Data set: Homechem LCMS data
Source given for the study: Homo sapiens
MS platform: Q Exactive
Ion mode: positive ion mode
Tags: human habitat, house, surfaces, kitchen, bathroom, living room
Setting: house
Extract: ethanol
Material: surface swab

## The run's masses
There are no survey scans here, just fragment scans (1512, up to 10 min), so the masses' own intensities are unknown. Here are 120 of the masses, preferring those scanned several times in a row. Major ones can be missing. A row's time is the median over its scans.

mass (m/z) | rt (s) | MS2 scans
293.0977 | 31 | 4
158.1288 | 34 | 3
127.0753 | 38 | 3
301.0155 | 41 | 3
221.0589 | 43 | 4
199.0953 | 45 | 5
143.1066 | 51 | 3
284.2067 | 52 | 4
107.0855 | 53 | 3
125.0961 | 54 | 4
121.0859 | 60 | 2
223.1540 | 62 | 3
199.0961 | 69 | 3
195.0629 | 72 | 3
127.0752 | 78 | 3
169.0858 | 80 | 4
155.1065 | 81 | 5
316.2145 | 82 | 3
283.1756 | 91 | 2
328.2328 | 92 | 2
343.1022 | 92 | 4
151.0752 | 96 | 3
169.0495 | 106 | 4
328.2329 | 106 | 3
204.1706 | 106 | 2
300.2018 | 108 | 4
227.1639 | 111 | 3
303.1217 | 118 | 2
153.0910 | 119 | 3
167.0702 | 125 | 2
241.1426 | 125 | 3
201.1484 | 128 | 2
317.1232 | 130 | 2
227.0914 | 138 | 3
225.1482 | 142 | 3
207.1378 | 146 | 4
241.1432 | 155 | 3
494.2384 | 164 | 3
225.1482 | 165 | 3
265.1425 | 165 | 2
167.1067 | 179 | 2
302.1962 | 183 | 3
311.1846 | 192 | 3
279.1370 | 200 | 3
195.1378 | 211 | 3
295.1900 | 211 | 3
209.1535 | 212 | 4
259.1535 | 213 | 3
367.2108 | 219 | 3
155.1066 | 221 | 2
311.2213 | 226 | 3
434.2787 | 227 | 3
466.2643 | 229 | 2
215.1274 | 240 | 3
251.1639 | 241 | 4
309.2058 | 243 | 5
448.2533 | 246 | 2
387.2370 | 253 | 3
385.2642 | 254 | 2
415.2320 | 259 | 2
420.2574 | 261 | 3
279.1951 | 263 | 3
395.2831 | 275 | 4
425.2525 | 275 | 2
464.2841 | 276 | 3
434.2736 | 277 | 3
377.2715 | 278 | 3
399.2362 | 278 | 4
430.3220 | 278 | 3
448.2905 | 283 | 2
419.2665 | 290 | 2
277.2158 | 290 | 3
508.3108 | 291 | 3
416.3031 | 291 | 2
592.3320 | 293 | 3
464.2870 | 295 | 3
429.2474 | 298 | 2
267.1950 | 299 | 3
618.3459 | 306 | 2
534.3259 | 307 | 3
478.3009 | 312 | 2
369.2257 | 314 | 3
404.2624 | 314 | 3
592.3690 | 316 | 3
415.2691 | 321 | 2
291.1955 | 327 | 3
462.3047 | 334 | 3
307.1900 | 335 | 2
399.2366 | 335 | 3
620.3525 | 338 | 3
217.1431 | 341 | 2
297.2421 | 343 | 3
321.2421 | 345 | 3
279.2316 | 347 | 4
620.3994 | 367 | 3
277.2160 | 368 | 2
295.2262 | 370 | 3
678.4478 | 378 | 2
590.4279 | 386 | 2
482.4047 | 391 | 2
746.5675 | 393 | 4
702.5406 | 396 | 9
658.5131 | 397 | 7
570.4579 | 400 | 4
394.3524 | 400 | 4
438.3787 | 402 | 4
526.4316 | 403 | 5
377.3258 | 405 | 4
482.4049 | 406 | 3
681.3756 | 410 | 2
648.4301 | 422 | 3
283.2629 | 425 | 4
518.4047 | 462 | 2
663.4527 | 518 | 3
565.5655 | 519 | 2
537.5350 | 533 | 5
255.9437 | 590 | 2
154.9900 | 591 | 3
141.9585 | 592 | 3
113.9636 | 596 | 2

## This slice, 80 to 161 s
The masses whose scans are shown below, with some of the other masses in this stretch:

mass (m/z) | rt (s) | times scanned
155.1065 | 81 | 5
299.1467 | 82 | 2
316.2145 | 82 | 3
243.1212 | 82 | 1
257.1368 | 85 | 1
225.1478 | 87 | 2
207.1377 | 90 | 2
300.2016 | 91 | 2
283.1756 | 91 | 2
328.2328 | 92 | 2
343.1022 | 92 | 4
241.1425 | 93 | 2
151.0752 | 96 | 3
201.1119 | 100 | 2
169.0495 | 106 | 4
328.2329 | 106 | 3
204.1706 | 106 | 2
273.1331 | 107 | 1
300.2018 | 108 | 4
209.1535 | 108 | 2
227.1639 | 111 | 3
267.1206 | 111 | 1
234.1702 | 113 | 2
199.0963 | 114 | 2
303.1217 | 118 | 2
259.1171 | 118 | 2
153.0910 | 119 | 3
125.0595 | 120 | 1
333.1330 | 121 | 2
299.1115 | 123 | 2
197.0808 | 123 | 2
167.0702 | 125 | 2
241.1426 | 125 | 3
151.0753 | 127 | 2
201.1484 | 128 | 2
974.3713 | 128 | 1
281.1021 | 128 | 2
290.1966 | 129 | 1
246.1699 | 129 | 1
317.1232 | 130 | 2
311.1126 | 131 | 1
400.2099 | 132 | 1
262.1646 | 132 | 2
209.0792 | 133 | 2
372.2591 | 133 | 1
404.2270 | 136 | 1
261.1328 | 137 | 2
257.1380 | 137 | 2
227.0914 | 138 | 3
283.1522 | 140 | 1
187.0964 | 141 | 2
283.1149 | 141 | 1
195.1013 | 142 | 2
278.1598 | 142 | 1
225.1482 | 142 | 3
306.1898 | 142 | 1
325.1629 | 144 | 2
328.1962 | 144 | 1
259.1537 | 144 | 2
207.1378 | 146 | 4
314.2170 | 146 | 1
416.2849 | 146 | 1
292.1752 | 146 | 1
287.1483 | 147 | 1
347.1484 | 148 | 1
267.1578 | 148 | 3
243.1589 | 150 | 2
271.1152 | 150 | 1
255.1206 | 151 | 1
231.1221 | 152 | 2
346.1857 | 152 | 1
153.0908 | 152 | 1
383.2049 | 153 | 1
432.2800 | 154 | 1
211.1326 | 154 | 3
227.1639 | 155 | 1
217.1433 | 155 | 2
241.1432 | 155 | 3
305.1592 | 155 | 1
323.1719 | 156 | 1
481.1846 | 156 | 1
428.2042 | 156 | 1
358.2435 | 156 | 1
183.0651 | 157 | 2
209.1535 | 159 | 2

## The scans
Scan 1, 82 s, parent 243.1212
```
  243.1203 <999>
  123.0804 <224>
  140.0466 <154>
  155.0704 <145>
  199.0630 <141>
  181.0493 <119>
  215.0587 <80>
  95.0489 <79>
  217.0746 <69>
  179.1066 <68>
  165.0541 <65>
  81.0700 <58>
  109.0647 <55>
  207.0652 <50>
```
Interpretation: Tentatively Lidamidine, CNC(=N)NC(=O)Nc1c(C)cccc1C (C11H16N4O, [M+Na]+). Estimated probability 0.61.
Possible structures for C11H16N4O [M+Na]+ (probability):
Lidamidine, CNC(=N)NC(=O)Nc1c(C)cccc1C: 0.61
not listed: 0.39
Assigned peaks:
243.1203 C11H16N4NaO+ (precursor)
155.0704 C9H10NNa+•
140.0466 C8H7NNa+ loss of C3H9N3O
123.0804 C8H11O+ loss of C3H5N4Na
109.0647 C7H9O+ loss of C4H7N4Na
95.0489 C6H7O+ loss of C5H9N4Na
81.0700 C6H9+ loss of C5H7N4NaO

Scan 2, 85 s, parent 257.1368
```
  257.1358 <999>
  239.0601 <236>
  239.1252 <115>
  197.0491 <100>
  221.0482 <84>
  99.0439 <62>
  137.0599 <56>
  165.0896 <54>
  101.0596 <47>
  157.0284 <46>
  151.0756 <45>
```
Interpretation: Best ion formula, uncertain: C11H22NaO5+. A better scan would help confirm this.

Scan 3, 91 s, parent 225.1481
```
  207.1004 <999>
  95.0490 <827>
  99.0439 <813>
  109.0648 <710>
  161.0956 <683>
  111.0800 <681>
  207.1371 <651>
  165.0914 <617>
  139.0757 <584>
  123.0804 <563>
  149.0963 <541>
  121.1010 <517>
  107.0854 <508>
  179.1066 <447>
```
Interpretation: Ion C13H21O3+, likely [M+H]+ of C13H20O3; structure open. Estimated probability 0.75.
Assigned peaks:
207.1371 C13H19O2+ loss of H2O
179.1066 C11H15O2+ loss of C2H6O
165.0914 C10H13O2+ loss of C3H8O
161.0956 C11H13O+
149.0963 C10H13O+ loss of C3H8O2
139.0757 C8H11O2+ loss of C5H10O
123.0804 C8H11O+ loss of C5H10O2
121.1010 C9H13+ loss of C4H8O3
111.0800 C7H11O+ loss of C6H10O2
109.0648 C7H9O+ loss of C6H12O2
107.0854 C8H11+ loss of C5H10O3
99.0439 C5H7O2+ loss of C8H14O
95.0490 C6H7O+ loss of C7H14O2

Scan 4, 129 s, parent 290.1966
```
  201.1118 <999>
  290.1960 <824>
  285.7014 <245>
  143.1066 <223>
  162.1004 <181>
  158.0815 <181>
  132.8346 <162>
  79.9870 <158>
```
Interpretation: Best ion formula, uncertain: C14H28NO5+. A better scan would help confirm this. Estimated probability 0.72.
Assigned peaks:
290.1960 C14H28NO5+ (precursor)
201.1118 C10H17O4+ loss of C4H11NO
158.0815 C7H12NO3+ loss of C7H16O2
143.1066 C8H15O2+ loss of C6H13NO3

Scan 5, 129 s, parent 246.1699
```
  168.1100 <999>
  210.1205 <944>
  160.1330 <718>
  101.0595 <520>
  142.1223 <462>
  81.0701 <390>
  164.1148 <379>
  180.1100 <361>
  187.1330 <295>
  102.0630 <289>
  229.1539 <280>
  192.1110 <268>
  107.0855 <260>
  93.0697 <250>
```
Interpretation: The ion is C12H24NO4+. A better scan would help confirm this.

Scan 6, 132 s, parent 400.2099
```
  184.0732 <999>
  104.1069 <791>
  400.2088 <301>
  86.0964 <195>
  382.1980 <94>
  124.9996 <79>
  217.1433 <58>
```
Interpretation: A weak lead: LPC 8:0;O, C16H34NO8P, [M+H]+. Estimated probability 0.62.
Assigned peaks:
400.2088 C16H35NO8P+ (precursor)
382.1980 C16H33NO7P+ loss of H2O
217.1433 C11H21O4+ loss of C5H14NO4P
184.0732 C5H15NO4P+
124.9996 C2H6O4P+
104.1069 C5H14NO+
86.0964 C5H12N+

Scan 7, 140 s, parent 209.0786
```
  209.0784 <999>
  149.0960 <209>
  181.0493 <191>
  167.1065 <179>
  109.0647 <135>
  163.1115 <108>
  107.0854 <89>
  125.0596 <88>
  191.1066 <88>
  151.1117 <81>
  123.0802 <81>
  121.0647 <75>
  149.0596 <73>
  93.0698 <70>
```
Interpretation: Low-mass fragments fit 125.0596 C7H9O2+, 123.0802 C8H11O+, 109.0647 C7H9O+, 107.0854 C8H11+, 93.0698 C7H9+.

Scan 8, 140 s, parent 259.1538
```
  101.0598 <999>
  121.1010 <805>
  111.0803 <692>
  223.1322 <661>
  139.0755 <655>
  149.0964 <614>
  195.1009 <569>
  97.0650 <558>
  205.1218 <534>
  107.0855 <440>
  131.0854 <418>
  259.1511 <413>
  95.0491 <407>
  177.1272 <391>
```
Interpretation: Ion C13H23O5+, likely [M+H]+ of C13H22O5; structure open. Estimated probability 0.81.
Assigned peaks:
259.1511 C13H23O5+ (precursor)
223.1322 C13H19O3+ loss of 2 H2O
205.1218 C13H17O2+ loss of 3 H2O
195.1009 C11H15O3+
177.1272 C12H17O+
149.0964 C10H13O+
139.0755 C8H11O2+ loss of C5H12O3
131.0854 C10H11+
121.1010 C9H13+ loss of C4H10O5
111.0803 C7H11O+ loss of C6H12O4
107.0855 C8H11+ loss of C5H12O5
101.0598 C5H9O2+ loss of C8H14O3
97.0650 C6H9O+ loss of C7H14O4
95.0491 C6H7O+ loss of C7H16O4

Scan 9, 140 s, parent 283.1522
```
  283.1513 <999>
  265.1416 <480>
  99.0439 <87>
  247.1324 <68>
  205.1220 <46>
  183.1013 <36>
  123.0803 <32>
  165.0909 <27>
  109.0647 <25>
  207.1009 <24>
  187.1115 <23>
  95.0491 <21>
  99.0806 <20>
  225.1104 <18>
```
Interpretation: Best ion formula, uncertain: C13H24NaO5+. A better scan would help confirm this. Estimated probability 0.87.
Assigned peaks:
283.1513 C13H24NaO5+ (precursor)
265.1416 C13H22NaO4+ loss of H2O
205.1220 C13H17O2+
187.1115 C13H15O+
183.1013 C10H15O3+
165.0909 C10H13O2+
123.0803 C8H11O+
109.0647 C7H9O+
99.0806 C6H11O+ loss of C7H13NaO4
99.0439 C5H7O2+ loss of C8H17NaO3
95.0491 C6H7O+

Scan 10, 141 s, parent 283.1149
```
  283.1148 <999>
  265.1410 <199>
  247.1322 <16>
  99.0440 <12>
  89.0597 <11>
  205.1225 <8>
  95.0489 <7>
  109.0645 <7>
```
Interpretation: The ion is C12H20NaO6+. A better scan would help confirm this.

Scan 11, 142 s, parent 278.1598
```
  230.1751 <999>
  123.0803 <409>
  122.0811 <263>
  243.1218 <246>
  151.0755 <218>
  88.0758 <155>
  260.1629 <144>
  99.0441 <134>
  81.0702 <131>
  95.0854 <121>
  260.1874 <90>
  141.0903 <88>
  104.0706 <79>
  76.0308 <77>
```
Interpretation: Best ion formula, uncertain: C12H24NO6+. A better scan would help confirm this. Estimated probability 0.88.
Assigned peaks:
243.1218 C12H19O5+ loss of H2O + NH3
151.0755 C9H11O2+
141.0903 C8H13O2+ loss of C4H11NO4
123.0803 C8H11O+
99.0441 C5H7O2+ loss of C7H17NO4
95.0854 C7H11+ loss of C5H13NO6
81.0702 C6H9+ loss of C6H15NO6

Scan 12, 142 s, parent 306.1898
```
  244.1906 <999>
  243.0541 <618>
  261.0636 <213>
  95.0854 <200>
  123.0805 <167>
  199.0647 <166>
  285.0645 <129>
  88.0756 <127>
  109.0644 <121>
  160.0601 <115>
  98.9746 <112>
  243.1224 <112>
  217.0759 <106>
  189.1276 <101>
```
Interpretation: [M+H]+ of C14H27NO6; a weak lead is amiprilose, CN(C)CCCOC1C(C(O)CO)OC2OC(C)(C)OC21 or something close to it. A better scan would help confirm this. Estimated probability 0.51.
Assigned peaks:
244.1906 C13H26NO3+ loss of CH2O3
243.1224 C12H19O5+
189.1276 C13H17O+
160.0601 C6H10NO4+ loss of C8H18O2
123.0805 C8H11O+
109.0644 C7H9O+
95.0854 C7H11+
88.0756 C4H10NO+

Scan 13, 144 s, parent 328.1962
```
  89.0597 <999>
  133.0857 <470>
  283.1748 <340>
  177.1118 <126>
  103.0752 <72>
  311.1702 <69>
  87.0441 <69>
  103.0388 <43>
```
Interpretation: Likely O=COCCOCCOCCOCCOCCOCCO (C13H26O8, [M+NH4]+). Estimated probability 0.73.
Possible structures for C13H26O8 [M+NH4]+ (probability):
O=COCCOCCOCCOCCOCCOCCO: 0.73
not listed: 0.27
Assigned peaks:
311.1702 C13H27O8+ loss of NH3
283.1748 C12H27O7+ loss of CH3NO
177.1118 C8H17O4+ from *CCOCCOCCOCCO
133.0857 C6H13O3+ from *CCOCCOCCO
103.0752 C5H11O2+
103.0388 C4H7O3+
89.0597 C4H9O2+ from *CCOCCO
87.0441 C4H7O2+

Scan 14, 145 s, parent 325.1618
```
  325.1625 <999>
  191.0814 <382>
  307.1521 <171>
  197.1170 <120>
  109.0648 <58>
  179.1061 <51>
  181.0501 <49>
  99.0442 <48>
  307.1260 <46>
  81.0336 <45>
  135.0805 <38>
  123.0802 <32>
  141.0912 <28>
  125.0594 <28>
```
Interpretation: Ion C15H26NaO6+, likely [M+Na]+ of C15H26O6; structure open. A better scan would help confirm this. Estimated probability 0.84.
Assigned peaks:
325.1625 C15H26NaO6+ (precursor)
307.1521 C15H24NaO5+ loss of H2O
197.1170 C11H17O3+ loss of C4H9NaO3
179.1061 C11H15O2+
141.0912 C8H13O2+ loss of C7H13NaO4
125.0594 C7H9O2+
123.0802 C8H11O+
109.0648 C7H9O+
99.0442 C5H7O2+
81.0336 C5H5O+

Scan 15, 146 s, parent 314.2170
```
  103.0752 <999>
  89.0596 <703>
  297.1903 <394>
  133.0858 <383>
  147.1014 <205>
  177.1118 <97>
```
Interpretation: Likely hexaethylene glycol monomethyl ether, COCCOCCOCCOCCOCCOCCO (C13H28O7, [M+NH4]+). Estimated probability 0.80.
Possible structures for C13H28O7 [M+NH4]+ (probability):
hexaethylene glycol monomethyl ether, COCCOCCOCCOCCOCCOCCO: 0.80
not listed: 0.20
Assigned peaks:
297.1903 C13H29O7+ loss of NH3
147.1014 C7H15O3+ from *CCOCCOCCOC
133.0858 C6H13O3+
103.0752 C5H11O2+ from *CCOCCOC
89.0596 C4H9O2+

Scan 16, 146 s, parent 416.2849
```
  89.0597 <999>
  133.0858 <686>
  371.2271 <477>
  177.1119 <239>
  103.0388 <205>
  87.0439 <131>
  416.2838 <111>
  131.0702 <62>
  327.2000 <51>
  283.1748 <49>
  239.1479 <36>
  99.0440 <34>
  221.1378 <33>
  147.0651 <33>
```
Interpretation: Ion C18H42NO9+, likely [M+NH4]+ of C18H38O9; structure open. Estimated probability 0.83.
Possible structures for C18H38O9 [M+NH4]+ (probability):
3,6,9,12,15,18,21,24-octaoxahexacosan-1-ol, CCOCCOCCOCCOCCOCCOCCOCCOCCO: 0.41
not listed: 0.59
Assigned peaks:
416.2838 C18H42NO9+ (precursor)
371.2271 C16H35O9+ loss of C2H7N
327.2000 C14H31O8+ loss of C4H11NO
283.1748 C12H27O7+ loss of C6H15NO2
177.1119 C8H17O4+
133.0858 C6H13O3+
131.0702 C6H11O3+
103.0388 C4H7O3+
89.0597 C4H9O2+
87.0439 C4H7O2+

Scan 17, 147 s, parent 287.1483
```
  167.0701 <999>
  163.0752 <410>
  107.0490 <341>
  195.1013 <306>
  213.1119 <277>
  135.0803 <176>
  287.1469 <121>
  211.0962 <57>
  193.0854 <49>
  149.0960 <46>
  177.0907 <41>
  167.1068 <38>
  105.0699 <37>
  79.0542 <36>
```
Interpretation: Tentatively COc1cc(CCCO)cc(OC)c1OC(CO)CO (C14H22O6, [M+H]+). Estimated probability 0.67. Likely class: Benzene and substituted derivatives.
Possible structures for C14H22O6 [M+H]+ (probability):
COc1cc(CCCO)cc(OC)c1OC(CO)CO: 0.67
not listed: 0.33
Assigned peaks:
287.1469 C14H23O6+ (precursor)
213.1119 C11H17O4+ loss of C3H6O2
211.0962 C11H15O4+ loss of C3H8O2
195.1013 C11H15O3+ loss of C3H8O3
193.0854 C11H13O3+
177.0907 C11H13O2+
167.0701 C9H11O3+ loss of C5H12O3
149.0960 C10H13O+ loss of C4H10O5
107.0490 C7H7O+ loss of C7H16O5

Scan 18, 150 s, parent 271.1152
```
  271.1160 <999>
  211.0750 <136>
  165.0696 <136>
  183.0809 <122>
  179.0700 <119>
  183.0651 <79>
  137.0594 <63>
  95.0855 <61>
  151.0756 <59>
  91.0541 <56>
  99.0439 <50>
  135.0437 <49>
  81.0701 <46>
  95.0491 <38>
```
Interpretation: Ion C11H20NaO6+, likely [M+Na]+ of C11H20O6; structure open. This ion alone may not settle the call. Estimated probability 0.72.
Assigned peaks:
271.1160 C11H20NaO6+ (precursor)
183.0651 C9H11O4+
179.0700 C10H11O3+
151.0756 C9H11O2+
137.0594 C8H9O2+
135.0437 C8H7O2+
99.0439 C5H7O2+ loss of C6H13NaO4
95.0855 C7H11+ loss of C4H9NaO6
95.0491 C6H7O+
91.0541 C7H7+
81.0701 C6H9+ loss of C5H11NaO6

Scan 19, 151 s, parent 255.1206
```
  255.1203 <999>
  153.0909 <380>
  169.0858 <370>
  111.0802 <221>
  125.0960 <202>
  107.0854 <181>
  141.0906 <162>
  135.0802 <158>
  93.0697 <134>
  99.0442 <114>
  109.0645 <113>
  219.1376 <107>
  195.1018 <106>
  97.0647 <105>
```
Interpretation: Best ion formula, uncertain: C11H20NaO5+. This ion alone may not settle the call. Estimated probability 0.85.
Assigned peaks:
255.1203 C11H20NaO5+ (precursor)
195.1018 C11H15O3+
169.0858 C9H13O3+
153.0909 C9H13O2+
141.0906 C8H13O2+ loss of C3H7NaO3
111.0802 C7H11O+ loss of C4H9NaO4
109.0645 C7H9O+
107.0854 C8H11+
99.0442 C5H7O2+ loss of C6H13NaO3
97.0647 C6H9O+ loss of C5H11NaO4
93.0697 C7H9+

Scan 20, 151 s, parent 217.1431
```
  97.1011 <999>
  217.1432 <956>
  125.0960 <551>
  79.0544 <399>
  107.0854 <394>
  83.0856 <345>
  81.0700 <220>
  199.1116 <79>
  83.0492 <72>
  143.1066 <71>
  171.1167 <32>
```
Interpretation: A weak lead: MG 8:0;O, C11H22O5, [M+H-H2O]+. Estimated probability 0.71.
Assigned peaks:
217.1432 C11H21O4+ (precursor)
143.1066 C8H15O2+ loss of C3H6O2
107.0854 C8H11+
97.1011 C7H13+ loss of C4H8O4
83.0856 C6H11+ loss of C5H10O4
83.0492 C5H7O+ loss of C6H14O3
81.0700 C6H9+ loss of C5H12O4
79.0544 C6H7+

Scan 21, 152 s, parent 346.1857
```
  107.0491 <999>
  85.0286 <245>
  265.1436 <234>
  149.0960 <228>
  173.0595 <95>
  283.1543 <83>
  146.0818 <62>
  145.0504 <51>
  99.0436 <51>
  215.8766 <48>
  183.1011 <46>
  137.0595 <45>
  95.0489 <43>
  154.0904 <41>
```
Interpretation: [M+NH4]+ of C16H24O7; a weak lead is Rhododendrin, CC(CCc1ccc(O)cc1)OC1OC(CO)C(O)C(O)C1O or something close to it. Estimated probability 0.56.
Assigned peaks:
283.1543 C15H23O5+ loss of CH5NO2
265.1436 C15H21O4+
183.1011 C10H15O3+ loss of C6H13NO4
173.0595 C11H9O2+
149.0960 C10H13O+ loss of C6H15NO6
145.0504 C6H9O4+
137.0595 C8H9O2+
107.0491 C7H7O+
99.0436 C5H7O2+
95.0489 C6H7O+
85.0286 C4H5O2+

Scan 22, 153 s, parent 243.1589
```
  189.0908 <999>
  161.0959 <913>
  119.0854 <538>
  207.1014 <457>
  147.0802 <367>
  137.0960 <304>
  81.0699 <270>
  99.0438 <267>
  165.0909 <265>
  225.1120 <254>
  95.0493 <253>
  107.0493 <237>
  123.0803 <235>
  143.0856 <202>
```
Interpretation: Ion C13H23O4+, likely [M+H]+ of C13H22O4; structure open. Estimated probability 0.80.
Assigned peaks:
165.0909 C10H13O2+
161.0959 C11H13O+
147.0802 C10H11O+
143.0856 C11H11+
137.0960 C9H13O+ loss of C4H10O3
123.0803 C8H11O+ loss of C5H12O3
119.0854 C9H11+
107.0493 C7H7O+
99.0438 C5H7O2+ loss of C8H16O2
95.0493 C6H7O+ loss of C7H16O3
81.0699 C6H9+ loss of C7H14O4

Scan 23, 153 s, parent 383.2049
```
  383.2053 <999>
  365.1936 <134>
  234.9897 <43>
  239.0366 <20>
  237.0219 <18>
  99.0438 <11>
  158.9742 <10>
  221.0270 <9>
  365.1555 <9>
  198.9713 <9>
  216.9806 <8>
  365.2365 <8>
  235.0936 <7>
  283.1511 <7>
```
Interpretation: Ion C18H32NaO7+, likely [M+Na]+ of C18H32O7; structure open. A better scan would help confirm this. Estimated probability 0.82.
Assigned peaks:
383.2053 C18H32NaO7+ (precursor)
365.1936 C18H30NaO6+ loss of H2O
283.1511 C13H24NaO5+ loss of C5H8O2
235.0936 C11H16NaO4+ loss of C7H16O3
99.0438 C5H7O2+

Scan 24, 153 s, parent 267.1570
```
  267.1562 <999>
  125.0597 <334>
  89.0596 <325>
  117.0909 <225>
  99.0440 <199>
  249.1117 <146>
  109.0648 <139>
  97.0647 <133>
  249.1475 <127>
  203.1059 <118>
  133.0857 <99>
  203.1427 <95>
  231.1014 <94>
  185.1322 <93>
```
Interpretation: The ion is C13H24NaO4+. A better scan would help confirm this. Estimated probability 0.93.
Possible structures for C13H24O4 [M+Na]+ (probability):
6-(1-hydroxybutyl)-2,2,6-trimethyloxane-3-carboxylic acid, CCCC(O)C1(C)CCC(C(=O)O)C(C)(C)O1: 0.23
CC(C)C(O)C1(C)CCC(C(=O)O)C(C)(C)O1: 0.08
COC(=O)C1CCC(C)(C(C)(C)O)OC1(C)C: 0.03
not listed: 0.66
Assigned peaks:
267.1562 C13H24NaO4+ (precursor)
133.0857 C6H13O3+ loss of C7H11NaO
125.0597 C7H9O2+
117.0909 C6H13O2+ loss of C7H11NaO2
109.0648 C7H9O+
99.0440 C5H7O2+ loss of C8H17NaO2
97.0647 C6H9O+ loss of C7H15NaO3
89.0596 C4H9O2+ loss of C9H15NaO2

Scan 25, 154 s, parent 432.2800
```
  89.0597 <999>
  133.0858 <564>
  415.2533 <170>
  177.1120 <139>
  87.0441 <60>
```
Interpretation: Likely Nonaethylene glycol, OCCOCCOCCOCCOCCOCCOCCOCCOCCO (C18H38O10, [M+NH4]+). Estimated probability 0.88. Likely class: Organooxygen compounds.
Possible structures for C18H38O10 [M+NH4]+ (probability):
Nonaethylene glycol, OCCOCCOCCOCCOCCOCCOCCOCCOCCO: 0.88
not listed: 0.12
Assigned peaks:
415.2533 C18H39O10+ loss of NH3
177.1120 C8H17O4+ from *CCOCCOCCOCCO
133.0858 C6H13O3+ from *CCOCCOCCO
89.0597 C4H9O2+ from *CCOCCO
87.0441 C4H7O2+

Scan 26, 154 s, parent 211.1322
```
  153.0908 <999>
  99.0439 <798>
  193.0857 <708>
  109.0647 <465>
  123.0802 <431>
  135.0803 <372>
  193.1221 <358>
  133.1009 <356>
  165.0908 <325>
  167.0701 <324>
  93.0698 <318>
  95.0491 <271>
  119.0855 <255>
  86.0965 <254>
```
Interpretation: Precursor loses H2O to 193.1221, C2H6O to 165.0908. Low-mass fragments fit 133.1009 C10H13+, 123.0802 C8H11O+, 119.0855 C9H11+, 109.0647 C7H9O+, 99.0439 C5H7O2+, 95.0491 C6H7O+, 93.0698 C7H9+, 86.0965 C5H12N+. Commonly read as 86.0965 (leucine or isoleucine immonium), though other structures fit.

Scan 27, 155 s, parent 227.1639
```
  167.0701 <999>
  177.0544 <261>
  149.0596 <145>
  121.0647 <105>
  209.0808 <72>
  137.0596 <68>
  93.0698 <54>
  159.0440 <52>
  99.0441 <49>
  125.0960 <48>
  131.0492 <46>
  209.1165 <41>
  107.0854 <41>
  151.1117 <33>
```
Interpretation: The ion is C13H23O3+. A better scan would help confirm this. Some main peaks are unassigned, so the spectrum may be mixed.

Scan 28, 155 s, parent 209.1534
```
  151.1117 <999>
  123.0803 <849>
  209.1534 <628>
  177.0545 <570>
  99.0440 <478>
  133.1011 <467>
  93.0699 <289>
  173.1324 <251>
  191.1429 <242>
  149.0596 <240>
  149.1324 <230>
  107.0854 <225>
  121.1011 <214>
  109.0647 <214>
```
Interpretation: Ion C13H21O2+, likely [M+H]+ of C13H20O2; structure open. Estimated probability 0.77.
Possible structures for C13H20O2 [M+H]+ (probability):
CC(=O)C=CC12OC1(C)CCCC2(C)C: 0.22
3,5,5-trimethyl-4-(3-oxobutyl)cyclohex-2-en-1-one, CC(=O)CCC1C(C)=CC(=O)CC1(C)C: 0.09
not listed: 0.69
Assigned peaks:
209.1534 C13H21O2+ (precursor)
191.1429 C13H19O+ loss of H2O
173.1324 C13H17+ loss of 2 H2O
151.1117 C10H15O+ loss of C3H6O
149.1324 C11H17+ loss of C2H4O2
133.1011 C10H13+ loss of C3H8O2
123.0803 C8H11O+ loss of C5H10O
121.1011 C9H13+ loss of C4H8O2
109.0647 C7H9O+ loss of C6H12O
107.0854 C8H11+ loss of C5H10O2
99.0440 C5H7O2+ loss of C8H14
93.0699 C7H9+ loss of C6H12O2

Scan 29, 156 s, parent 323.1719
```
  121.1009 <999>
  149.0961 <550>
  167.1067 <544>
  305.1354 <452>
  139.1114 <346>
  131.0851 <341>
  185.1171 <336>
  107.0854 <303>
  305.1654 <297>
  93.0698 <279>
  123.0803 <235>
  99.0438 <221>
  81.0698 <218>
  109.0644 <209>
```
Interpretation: Low-mass fragments fit 149.0961 C10H13O+, 139.1114 C9H15O+, 131.0851 C10H11+, 123.0803 C8H11O+, 121.1009 C9H13+, 109.0644 C7H9O+, 107.0854 C8H11+, 99.0438 C5H7O2+, 93.0698 C7H9+, 81.0698 C6H9+.

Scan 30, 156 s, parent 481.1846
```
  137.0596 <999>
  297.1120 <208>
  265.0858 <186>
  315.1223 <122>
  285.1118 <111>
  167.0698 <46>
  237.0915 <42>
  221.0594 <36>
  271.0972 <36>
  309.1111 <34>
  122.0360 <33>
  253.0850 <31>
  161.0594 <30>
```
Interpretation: Best ion formula, uncertain: C27H29O8+. Estimated probability 0.86.
Assigned peaks:
315.1223 C18H19O5+ loss of C9H10O3
297.1120 C18H17O4+ loss of C9H12O4
285.1118 C17H17O4+ loss of C10H12O4
265.0858 C17H13O3+
237.0915 C16H13O2+
167.0698 C9H11O3+
137.0596 C8H9O2+

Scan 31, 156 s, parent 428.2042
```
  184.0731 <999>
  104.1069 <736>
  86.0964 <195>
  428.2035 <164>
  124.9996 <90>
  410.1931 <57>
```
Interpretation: Likely the lipid LPC 9:1;O2 (C17H34NO9P, [M+H]+). Estimated probability 0.78.
Assigned peaks:
428.2035 C17H35NO9P+ (precursor)
410.1931 C17H33NO8P+ loss of H2O
184.0731 C5H15NO4P+
124.9996 C2H6O4P+
104.1069 C5H14NO+
86.0964 C5H12N+

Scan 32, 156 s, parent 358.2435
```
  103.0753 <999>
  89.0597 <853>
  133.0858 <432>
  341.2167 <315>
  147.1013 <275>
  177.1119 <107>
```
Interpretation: Likely COCCOCCOCCOCCOCCOCCOCCO (C15H32O8, [M+NH4]+). Estimated probability 0.76.
Possible structures for C15H32O8 [M+NH4]+ (probability):
COCCOCCOCCOCCOCCOCCOCCO: 0.76
not listed: 0.24
Assigned peaks:
341.2167 C15H33O8+ loss of NH3
177.1119 C8H17O4+
147.1013 C7H15O3+ from *CCOCCOCCOC
133.0858 C6H13O3+
103.0753 C5H11O2+ from *CCOCCOC
89.0597 C4H9O2+

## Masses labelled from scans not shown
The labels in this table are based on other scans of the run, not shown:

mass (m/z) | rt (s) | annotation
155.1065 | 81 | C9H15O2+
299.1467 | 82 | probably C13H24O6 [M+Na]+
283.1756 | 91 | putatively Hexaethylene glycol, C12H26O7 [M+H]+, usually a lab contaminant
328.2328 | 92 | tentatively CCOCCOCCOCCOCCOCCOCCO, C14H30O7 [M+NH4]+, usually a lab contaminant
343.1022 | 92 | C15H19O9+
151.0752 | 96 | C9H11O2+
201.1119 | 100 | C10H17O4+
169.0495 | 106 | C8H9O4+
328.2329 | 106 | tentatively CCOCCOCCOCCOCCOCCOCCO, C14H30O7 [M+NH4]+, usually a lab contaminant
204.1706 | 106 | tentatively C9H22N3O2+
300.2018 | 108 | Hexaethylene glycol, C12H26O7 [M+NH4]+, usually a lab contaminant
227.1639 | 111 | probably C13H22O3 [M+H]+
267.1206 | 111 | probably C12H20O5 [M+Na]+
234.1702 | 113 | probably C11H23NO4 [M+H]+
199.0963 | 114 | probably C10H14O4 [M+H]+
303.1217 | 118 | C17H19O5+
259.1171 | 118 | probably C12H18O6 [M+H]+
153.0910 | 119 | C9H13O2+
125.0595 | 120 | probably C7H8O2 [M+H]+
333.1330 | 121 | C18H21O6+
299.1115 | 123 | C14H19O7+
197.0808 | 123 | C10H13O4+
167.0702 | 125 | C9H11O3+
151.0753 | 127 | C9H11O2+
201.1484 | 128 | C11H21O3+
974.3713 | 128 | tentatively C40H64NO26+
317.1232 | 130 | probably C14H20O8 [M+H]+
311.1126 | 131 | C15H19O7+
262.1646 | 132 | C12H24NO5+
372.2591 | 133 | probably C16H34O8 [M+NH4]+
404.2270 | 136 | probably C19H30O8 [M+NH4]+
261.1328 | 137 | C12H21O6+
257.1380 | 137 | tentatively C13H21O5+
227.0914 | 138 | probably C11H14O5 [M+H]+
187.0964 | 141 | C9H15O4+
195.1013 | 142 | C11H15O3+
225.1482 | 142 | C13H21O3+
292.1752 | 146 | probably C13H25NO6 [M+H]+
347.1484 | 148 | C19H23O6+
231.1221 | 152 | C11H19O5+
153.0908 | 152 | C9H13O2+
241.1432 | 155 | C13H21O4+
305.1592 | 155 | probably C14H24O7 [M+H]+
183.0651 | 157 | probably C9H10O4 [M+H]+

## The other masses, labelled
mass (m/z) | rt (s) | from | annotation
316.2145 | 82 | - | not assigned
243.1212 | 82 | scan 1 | tentatively Lidamidine, C11H16N4O [M+Na]+
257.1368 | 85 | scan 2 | tentatively C11H22NaO5+
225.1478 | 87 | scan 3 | probably C13H20O3 [M+H]+
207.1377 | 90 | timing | probably [M+H-H2O]+ of the molecule that gives 225.1478 (C13H20O3)
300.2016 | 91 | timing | probably [M+NH4]+ of the molecule that gives 283.1756 (putatively Hexaethylene glycol), usually a lab contaminant
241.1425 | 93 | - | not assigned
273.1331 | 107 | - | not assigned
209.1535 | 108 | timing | probably [M+H-H2O]+ of the molecule that gives 227.1639 (C13H22O3)
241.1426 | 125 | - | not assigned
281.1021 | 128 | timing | probably [M+H-2H2O]+ of the molecule that gives 317.1232 (C14H20O8)
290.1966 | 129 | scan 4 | tentatively C14H28NO5+
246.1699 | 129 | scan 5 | probably C12H24NO4+
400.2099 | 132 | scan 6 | tentatively LPC 8:0;O, C16H34NO8P [M+H]+
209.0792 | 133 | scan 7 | not assigned
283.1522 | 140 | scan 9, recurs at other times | tentatively C13H24NaO5+ (perhaps background, or a peak's tail)
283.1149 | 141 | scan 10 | probably C12H20NaO6+
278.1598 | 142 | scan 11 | tentatively C12H24NO6+
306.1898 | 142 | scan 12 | tentatively amiprilose or an isomer, C14H27NO6 [M+H]+
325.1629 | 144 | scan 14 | probably C15H26O6 [M+Na]+
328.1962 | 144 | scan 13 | likely O=COCCOCCOCCOCCOCCOCCO, C13H26O8 [M+NH4]+, usually a lab contaminant
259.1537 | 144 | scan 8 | probably C13H22O5 [M+H]+
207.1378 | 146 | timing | probably [M+H-2H2O]+ of the molecule that gives 243.1589 (C13H22O4)
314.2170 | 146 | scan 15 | likely hexaethylene glycol monomethyl ether, C13H28O7 [M+NH4]+, usually a lab contaminant
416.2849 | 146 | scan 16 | probably C18H38O9 [M+NH4]+
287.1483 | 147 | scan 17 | tentatively COc1cc(CCCO)cc(OC)c1OC(CO)CO, C14H22O6 [M+H]+
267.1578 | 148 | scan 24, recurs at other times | probably C13H24NaO4+ (perhaps background, or a peak's tail)
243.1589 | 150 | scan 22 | probably C13H22O4 [M+H]+
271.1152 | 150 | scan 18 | probably C11H20O6 [M+Na]+
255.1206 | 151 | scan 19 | tentatively C11H20NaO5+
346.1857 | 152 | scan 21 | tentatively Rhododendrin or an isomer, C16H24O7 [M+NH4]+
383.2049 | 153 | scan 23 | probably C18H32O7 [M+Na]+
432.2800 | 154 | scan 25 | likely Nonaethylene glycol, C18H38O10 [M+NH4]+, usually a lab contaminant
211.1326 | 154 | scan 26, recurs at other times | not assigned (perhaps background, or a peak's tail)
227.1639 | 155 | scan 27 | probably C13H23O3+ (the spectrum may be mixed)
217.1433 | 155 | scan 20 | tentatively MG 8:0;O, C11H22O5 [M+H-H2O]+
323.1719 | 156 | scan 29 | not assigned
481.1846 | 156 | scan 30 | tentatively C27H29O8+
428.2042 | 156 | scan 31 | likely LPC 9:1;O2, C17H34NO9P [M+H]+
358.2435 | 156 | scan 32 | likely COCCOCCOCCOCCOCCOCCOCCO, C15H32O8 [M+NH4]+, usually a lab contaminant
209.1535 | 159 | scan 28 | probably C13H20O2 [M+H]+

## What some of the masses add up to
- At 87 s, 2 masses probably come from one molecule, C13H20O3: 225.1478 [M+H]+ and 207.1377 [M+H-H2O]+.
- At 91 s, 2 masses probably come from one molecule, putatively Hexaethylene glycol (C12H26O7), usually a lab contaminant: 283.1756 [M+H]+ and 300.2016 [M+NH4]+.
- At 111 s, 2 masses probably come from one molecule, C13H22O3: 227.1639 [M+H]+ and 209.1535 [M+H-H2O]+.
- At 130 s, 2 masses probably come from one molecule, C14H20O8: 317.1232 [M+H]+ and 281.1021 [M+H-2H2O]+.
- At 150 s, 2 masses probably come from one molecule, C13H22O4: 243.1589 [M+H]+ and 207.1378 [M+H-2H2O]+.